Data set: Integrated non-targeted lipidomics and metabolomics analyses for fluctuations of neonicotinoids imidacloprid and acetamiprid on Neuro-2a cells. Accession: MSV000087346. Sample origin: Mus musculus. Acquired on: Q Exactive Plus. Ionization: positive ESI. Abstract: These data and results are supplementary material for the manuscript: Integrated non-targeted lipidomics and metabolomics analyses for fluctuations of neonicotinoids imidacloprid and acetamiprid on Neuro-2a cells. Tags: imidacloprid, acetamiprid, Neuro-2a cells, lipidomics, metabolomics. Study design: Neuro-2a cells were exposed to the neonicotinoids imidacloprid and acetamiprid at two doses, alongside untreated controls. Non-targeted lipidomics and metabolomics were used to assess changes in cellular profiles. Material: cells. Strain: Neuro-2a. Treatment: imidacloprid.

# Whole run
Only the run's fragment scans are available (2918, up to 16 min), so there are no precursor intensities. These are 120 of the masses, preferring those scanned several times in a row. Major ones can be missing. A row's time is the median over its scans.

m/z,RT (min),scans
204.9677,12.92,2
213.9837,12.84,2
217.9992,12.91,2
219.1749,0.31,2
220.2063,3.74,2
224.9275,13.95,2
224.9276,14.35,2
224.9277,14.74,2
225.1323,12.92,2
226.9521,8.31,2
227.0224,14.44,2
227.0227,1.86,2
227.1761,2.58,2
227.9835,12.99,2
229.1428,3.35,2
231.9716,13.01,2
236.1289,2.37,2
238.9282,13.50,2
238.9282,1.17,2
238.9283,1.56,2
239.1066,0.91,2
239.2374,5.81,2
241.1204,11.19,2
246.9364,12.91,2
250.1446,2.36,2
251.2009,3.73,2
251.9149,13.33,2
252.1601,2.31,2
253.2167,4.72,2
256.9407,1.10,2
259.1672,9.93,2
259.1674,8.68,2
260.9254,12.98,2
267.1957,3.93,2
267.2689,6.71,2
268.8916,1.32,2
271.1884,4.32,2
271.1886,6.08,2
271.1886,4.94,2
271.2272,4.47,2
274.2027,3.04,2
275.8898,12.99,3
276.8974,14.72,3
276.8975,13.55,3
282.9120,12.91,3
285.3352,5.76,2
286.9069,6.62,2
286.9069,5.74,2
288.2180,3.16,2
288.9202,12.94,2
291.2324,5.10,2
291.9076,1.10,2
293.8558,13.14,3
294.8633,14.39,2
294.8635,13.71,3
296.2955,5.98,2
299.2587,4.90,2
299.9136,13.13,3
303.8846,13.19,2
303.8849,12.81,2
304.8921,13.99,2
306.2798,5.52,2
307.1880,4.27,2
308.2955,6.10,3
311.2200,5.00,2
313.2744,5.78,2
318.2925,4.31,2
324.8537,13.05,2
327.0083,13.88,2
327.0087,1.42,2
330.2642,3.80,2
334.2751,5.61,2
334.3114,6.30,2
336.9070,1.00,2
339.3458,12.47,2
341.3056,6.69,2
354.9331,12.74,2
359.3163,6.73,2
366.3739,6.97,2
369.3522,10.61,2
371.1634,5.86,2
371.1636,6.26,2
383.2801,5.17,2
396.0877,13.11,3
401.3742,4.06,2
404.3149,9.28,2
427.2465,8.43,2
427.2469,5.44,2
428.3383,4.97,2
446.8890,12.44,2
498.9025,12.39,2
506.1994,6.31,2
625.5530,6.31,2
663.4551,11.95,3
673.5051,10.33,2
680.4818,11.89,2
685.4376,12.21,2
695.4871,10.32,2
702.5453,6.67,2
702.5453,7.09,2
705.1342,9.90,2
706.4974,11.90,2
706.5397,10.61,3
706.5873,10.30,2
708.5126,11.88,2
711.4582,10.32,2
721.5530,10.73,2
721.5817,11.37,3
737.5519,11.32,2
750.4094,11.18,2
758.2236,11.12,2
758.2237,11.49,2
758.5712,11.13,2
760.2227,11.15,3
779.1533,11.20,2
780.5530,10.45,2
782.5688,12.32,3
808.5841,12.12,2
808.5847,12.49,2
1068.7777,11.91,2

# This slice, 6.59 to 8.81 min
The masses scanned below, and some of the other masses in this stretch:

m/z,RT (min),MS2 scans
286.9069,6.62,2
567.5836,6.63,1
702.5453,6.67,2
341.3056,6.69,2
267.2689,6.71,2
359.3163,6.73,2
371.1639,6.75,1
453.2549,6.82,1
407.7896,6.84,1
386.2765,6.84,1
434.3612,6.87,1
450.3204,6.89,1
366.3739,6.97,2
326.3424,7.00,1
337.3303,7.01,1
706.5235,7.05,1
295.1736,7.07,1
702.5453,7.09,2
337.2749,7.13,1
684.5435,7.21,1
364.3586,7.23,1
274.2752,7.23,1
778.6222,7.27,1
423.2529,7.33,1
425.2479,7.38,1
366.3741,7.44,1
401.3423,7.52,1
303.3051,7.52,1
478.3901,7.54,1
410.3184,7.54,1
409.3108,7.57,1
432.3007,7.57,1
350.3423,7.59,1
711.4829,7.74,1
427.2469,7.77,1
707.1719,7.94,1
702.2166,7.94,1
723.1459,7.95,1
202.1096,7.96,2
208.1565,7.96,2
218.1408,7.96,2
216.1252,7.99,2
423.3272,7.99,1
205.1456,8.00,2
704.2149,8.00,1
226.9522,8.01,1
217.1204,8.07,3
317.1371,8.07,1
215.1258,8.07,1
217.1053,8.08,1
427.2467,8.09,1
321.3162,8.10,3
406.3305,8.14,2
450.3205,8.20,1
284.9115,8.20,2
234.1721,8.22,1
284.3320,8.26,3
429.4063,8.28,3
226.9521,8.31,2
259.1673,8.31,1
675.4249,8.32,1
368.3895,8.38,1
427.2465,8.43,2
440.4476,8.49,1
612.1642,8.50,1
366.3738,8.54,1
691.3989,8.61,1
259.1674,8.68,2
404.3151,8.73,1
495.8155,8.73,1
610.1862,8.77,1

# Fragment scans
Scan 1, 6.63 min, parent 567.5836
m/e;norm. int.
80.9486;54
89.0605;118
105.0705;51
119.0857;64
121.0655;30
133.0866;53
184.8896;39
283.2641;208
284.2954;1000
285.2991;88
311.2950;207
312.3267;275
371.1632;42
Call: Ion formula C36H75N2O2+; adduct and structure open.

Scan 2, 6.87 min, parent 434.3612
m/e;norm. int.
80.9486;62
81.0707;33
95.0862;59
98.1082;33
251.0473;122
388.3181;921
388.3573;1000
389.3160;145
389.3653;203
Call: Ion formula C25H49NNaO3+; adduct and structure open. This ion alone may not settle the call.

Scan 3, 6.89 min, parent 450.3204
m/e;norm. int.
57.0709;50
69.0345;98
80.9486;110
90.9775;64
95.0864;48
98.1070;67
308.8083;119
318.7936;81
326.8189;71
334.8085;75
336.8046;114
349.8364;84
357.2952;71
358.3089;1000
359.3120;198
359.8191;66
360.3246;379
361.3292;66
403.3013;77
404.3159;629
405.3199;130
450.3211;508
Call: Neutral losses: CH2O2 to 404.3159. Low-mass fragments fit 69.0345 C4H5O+. Formula: undetermined. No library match.

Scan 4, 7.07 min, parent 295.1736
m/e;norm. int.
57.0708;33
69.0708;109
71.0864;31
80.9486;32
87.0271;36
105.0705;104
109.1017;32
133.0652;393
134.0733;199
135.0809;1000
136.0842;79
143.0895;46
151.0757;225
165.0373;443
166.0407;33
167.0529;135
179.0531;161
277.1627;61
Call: Best ion formula, uncertain: C17H27O2S+.

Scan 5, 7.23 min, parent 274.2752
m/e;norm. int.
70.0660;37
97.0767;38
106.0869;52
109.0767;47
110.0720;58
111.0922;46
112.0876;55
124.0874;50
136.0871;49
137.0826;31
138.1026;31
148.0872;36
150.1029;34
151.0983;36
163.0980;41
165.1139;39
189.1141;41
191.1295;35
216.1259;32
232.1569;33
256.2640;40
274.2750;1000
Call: Best ion formula, uncertain: C16H36NO2+.

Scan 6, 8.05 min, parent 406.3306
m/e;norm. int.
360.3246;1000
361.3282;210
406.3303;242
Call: Best ion formula, uncertain: C23H45NNaO3+. A better scan would help confirm this.
Chance of each structure for C23H45NO3 [M+Na]+:
  Serinolamide A, CCCCCCCCCCCCCC=CCCC(=O)N(C)C(CO)COC: 0.21
  11-(dodecanoylamino)undecanoic acid, CCCCCCCCCCCC(=O)NCCCCCCCCCCC(=O)O: 0.03
  not listed: 0.76

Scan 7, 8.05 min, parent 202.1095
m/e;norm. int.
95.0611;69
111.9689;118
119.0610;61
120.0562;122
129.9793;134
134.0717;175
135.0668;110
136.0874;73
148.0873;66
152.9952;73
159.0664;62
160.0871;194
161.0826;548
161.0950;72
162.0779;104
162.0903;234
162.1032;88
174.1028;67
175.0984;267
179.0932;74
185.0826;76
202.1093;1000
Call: Neutral losses: NH3 to 185.0826, HCN to 175.0984. Best ion formula, uncertain: C10H12N5+. This spectrum alone may not be enough to confirm it.

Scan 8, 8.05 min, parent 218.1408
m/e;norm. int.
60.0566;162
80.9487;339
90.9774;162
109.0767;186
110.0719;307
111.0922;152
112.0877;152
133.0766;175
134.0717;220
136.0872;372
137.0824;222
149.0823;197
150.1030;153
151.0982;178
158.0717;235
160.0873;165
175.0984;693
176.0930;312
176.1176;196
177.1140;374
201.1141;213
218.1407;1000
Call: Neutral losses: NH3 to 201.1141. Best ion formula, uncertain: C11H16N5+.

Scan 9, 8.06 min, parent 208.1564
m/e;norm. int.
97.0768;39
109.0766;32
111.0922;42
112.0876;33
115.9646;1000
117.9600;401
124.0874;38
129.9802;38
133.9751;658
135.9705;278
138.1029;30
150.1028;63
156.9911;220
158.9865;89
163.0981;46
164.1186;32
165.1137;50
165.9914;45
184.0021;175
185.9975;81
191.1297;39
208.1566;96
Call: Best ion formula, uncertain: C10H18N5+. This spectrum alone may not be enough to confirm it. Much of the strong signal is not assigned to this ion.

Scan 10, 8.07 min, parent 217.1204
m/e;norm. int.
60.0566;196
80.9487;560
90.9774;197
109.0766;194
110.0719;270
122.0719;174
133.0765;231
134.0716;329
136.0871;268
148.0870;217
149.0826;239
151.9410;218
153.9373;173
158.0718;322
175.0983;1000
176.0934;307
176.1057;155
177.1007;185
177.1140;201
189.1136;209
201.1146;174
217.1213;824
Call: Best ion formula, uncertain: C10H13N6+. A better scan would help confirm this.

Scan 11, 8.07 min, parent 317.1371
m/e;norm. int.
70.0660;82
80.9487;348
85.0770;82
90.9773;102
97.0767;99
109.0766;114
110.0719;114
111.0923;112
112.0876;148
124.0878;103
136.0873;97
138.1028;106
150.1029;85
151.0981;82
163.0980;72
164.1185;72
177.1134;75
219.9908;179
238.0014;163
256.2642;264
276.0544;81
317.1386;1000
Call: Low-mass fragments fit 138.1028 C7H12N3+, 112.0876 C5H10N3+, 111.0923 C6H11N2+, 110.0719 C5H8N3+, 109.0766 C6H9N2+. Often a marker: 110.0719 (histidine immonium); isomers are possible. Formula: undetermined. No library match.

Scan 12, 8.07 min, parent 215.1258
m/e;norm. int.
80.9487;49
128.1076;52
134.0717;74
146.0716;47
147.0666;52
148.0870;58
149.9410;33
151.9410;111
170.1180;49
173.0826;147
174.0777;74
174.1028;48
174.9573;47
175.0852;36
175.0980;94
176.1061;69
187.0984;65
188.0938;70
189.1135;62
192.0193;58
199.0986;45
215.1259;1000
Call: Low-mass fragments fit 148.0870 C8H10N3+, 134.0717 C7H8N3+. Formula: undetermined. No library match.

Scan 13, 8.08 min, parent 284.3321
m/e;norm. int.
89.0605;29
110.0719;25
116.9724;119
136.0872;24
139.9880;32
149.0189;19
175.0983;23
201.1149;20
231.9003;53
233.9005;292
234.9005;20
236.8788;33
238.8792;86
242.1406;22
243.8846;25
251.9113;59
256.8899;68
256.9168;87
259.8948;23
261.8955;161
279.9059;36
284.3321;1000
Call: Likely inorganic or metal-containing ion. A better scan would help confirm this.

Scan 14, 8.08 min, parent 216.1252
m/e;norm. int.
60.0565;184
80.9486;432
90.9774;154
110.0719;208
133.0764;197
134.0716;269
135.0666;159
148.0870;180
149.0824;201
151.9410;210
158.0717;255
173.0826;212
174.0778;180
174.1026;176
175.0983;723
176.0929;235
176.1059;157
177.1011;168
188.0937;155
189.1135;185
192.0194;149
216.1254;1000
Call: Neutral losses: C2H4 to 188.0937, C3H6 to 174.0778. Best ion formula, uncertain: C11H14N5+. A better scan would help confirm this.

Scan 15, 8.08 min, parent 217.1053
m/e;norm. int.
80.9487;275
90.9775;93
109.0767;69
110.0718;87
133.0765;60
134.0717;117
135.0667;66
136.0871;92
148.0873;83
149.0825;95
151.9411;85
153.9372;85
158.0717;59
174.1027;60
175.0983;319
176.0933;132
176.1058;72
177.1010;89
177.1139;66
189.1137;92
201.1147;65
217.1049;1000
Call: Low-mass fragments fit 148.0873 C8H10N3+, 136.0871 C7H10N3+, 134.0717 C7H8N3+, 110.0718 C5H8N3+, 109.0767 C6H9N2+. Often a marker: 110.0718 (histidine immonium); isomers are possible. Formula: undetermined. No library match.

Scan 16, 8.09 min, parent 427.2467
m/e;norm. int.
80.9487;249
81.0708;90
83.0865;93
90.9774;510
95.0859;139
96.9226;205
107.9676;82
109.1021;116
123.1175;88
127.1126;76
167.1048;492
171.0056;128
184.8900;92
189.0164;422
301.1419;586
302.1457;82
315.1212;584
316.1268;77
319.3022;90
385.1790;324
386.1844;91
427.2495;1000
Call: Best ion formula, uncertain: C24H36NaO5+.

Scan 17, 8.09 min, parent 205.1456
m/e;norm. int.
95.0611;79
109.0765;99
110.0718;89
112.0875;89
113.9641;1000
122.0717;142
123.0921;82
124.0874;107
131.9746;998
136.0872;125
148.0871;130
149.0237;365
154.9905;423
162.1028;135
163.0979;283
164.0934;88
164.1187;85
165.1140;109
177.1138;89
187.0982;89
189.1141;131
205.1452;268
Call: Neutral losses: C3H6 to 163.0979. Low-mass fragments fit 162.1028 C9H12N3+, 148.0871 C8H10N3+, 136.0872 C7H10N3+, 124.0874 C6H10N3+, 122.0717 C6H8N3+. Formula: undetermined. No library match.

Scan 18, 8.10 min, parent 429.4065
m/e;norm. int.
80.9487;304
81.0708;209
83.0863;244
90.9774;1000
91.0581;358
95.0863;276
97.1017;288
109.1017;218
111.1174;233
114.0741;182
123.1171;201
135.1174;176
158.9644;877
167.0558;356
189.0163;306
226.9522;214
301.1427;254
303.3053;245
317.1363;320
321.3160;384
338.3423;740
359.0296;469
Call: Low-mass fragments fit 111.1174 C8H15+, 109.1017 C8H13+, 97.1017 C7H13+, 95.0863 C7H11+, 83.0863 C6H11+. Formula: undetermined. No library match.

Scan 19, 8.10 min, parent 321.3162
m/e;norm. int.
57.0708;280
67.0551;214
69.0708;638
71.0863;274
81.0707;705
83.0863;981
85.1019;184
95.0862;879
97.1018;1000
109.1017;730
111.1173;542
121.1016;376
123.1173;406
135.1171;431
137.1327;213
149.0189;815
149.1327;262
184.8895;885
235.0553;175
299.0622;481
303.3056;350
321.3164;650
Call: Neutral losses: H2O to 303.3056. Fragments: 109.1017 C8H13+, 97.1018 C7H13+, 95.0862 C7H11+, 83.0863 C6H11+, 81.0707 C6H9+, 69.0708 C5H9+. Ion formula C22H41O+; adduct and structure open.

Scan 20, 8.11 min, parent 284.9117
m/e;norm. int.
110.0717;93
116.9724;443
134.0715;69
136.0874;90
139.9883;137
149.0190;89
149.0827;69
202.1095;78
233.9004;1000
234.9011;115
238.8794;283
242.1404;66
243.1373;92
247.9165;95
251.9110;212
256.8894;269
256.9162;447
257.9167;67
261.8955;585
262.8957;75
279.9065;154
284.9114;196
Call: Likely inorganic or metal-containing ion. A better scan would help confirm this.

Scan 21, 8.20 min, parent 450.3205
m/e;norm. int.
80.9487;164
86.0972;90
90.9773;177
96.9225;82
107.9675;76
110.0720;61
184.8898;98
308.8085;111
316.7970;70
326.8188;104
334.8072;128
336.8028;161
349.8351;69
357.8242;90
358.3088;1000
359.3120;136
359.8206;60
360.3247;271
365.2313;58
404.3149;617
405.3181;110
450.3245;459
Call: Neutral losses: CH2O2 to 404.3149. Low-mass fragments fit 110.0720 C5H8N3+, 86.0972 C5H12N+. Formula: undetermined. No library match.

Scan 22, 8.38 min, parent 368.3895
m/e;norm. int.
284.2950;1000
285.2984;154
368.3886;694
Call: Likely formula C24H49NO ([M+H]+, ion C24H50NO+).

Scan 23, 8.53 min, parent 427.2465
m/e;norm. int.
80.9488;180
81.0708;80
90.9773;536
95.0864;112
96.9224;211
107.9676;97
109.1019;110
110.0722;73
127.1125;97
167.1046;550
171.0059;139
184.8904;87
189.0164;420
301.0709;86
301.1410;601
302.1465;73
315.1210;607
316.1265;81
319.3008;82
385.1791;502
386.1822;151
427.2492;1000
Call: Best ion formula, uncertain: C24H36NaO5+.

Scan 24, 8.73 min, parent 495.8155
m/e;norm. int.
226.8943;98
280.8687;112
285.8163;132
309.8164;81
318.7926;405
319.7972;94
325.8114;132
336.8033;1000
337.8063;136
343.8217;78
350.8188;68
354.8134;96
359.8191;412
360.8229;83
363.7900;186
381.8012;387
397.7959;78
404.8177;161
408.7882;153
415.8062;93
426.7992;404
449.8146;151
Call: Likely inorganic or metal-containing ion.

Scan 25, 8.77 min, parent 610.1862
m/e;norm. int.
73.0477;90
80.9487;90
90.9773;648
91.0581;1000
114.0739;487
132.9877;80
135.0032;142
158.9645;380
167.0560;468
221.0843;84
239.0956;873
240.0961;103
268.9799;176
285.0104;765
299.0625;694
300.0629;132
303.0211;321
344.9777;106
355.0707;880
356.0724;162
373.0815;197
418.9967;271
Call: Likely siloxane background ion.

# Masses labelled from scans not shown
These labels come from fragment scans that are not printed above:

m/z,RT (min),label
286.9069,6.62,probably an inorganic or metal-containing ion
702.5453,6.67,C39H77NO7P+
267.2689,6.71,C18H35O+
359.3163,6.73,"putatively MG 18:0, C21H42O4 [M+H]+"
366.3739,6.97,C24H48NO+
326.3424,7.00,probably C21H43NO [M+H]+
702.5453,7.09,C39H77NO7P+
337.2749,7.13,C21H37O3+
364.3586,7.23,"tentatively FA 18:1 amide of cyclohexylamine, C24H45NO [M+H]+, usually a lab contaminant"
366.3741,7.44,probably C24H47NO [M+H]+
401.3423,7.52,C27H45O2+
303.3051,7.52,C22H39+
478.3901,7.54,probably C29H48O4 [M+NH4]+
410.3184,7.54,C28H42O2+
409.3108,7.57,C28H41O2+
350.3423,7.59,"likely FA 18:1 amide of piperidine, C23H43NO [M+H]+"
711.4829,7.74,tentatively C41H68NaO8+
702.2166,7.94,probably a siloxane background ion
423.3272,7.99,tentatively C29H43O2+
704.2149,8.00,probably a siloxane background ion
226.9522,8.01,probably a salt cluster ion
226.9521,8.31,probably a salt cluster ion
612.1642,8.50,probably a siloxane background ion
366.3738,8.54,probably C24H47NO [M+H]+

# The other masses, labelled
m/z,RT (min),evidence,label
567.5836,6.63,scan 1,C36H75N2O2+
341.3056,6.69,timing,probably [M+H-H2O]+ of the molecule that gives 359.3163 (putatively MG 18:0)
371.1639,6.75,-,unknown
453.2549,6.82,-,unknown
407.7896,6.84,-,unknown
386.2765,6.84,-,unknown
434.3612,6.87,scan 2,probably C25H49NNaO3+
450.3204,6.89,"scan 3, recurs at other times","unknown (perhaps background, or a peak's tail)"
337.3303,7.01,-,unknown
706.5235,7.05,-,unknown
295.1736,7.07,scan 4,tentatively C17H27O2S+
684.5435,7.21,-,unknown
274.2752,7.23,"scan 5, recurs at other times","tentatively C16H36NO2+ (perhaps background, or a peak's tail)"
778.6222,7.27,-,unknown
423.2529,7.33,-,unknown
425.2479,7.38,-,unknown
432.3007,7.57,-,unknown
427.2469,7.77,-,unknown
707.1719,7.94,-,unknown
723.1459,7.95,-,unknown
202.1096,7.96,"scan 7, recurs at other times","tentatively C10H12N5+ (perhaps background, or a peak's tail)"
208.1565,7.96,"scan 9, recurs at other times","tentatively C10H18N5+ (the spectrum may be mixed) (perhaps background, or a peak's tail)"
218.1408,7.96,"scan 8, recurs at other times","tentatively C11H16N5+ (perhaps background, or a peak's tail)"
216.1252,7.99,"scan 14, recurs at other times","tentatively C11H14N5+ (perhaps background, or a peak's tail)"
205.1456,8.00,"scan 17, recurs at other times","unknown (perhaps background, or a peak's tail)"
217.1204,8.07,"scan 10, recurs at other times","tentatively C10H13N6+ (perhaps background, or a peak's tail)"
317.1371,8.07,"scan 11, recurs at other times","unknown (perhaps background, or a peak's tail)"
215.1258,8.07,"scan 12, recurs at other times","unknown (perhaps background, or a peak's tail)"
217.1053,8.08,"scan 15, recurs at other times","unknown (perhaps background, or a peak's tail)"
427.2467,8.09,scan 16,tentatively C24H36NaO5+
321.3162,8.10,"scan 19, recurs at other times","C22H41O+ (perhaps background, or a peak's tail)"
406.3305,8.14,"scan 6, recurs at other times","tentatively C23H45NNaO3+ (perhaps background, or a peak's tail)"
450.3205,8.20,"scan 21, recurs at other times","unknown (perhaps background, or a peak's tail)"
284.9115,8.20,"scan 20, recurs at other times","probably an inorganic or metal-containing ion (perhaps background, or a peak's tail)"
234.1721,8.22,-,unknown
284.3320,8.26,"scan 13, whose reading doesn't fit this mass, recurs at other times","unknown (perhaps background, or a peak's tail)"
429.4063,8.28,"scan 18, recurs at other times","unknown (perhaps background, or a peak's tail)"
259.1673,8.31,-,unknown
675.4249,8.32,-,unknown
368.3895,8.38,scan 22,probably C24H49NO [M+H]+
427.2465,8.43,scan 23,tentatively C24H36NaO5+
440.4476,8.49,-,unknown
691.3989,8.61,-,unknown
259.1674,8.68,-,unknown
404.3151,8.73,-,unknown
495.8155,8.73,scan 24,probably an inorganic or metal-containing ion
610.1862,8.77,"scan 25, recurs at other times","probably a siloxane background ion (perhaps background, or a peak's tail)"

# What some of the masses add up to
- At 6.73 min, 2 masses probably come from one molecule, putatively MG 18:0 (C21H42O4): 359.3163 [M+H]+ and 341.3056 [M+H-H2O]+.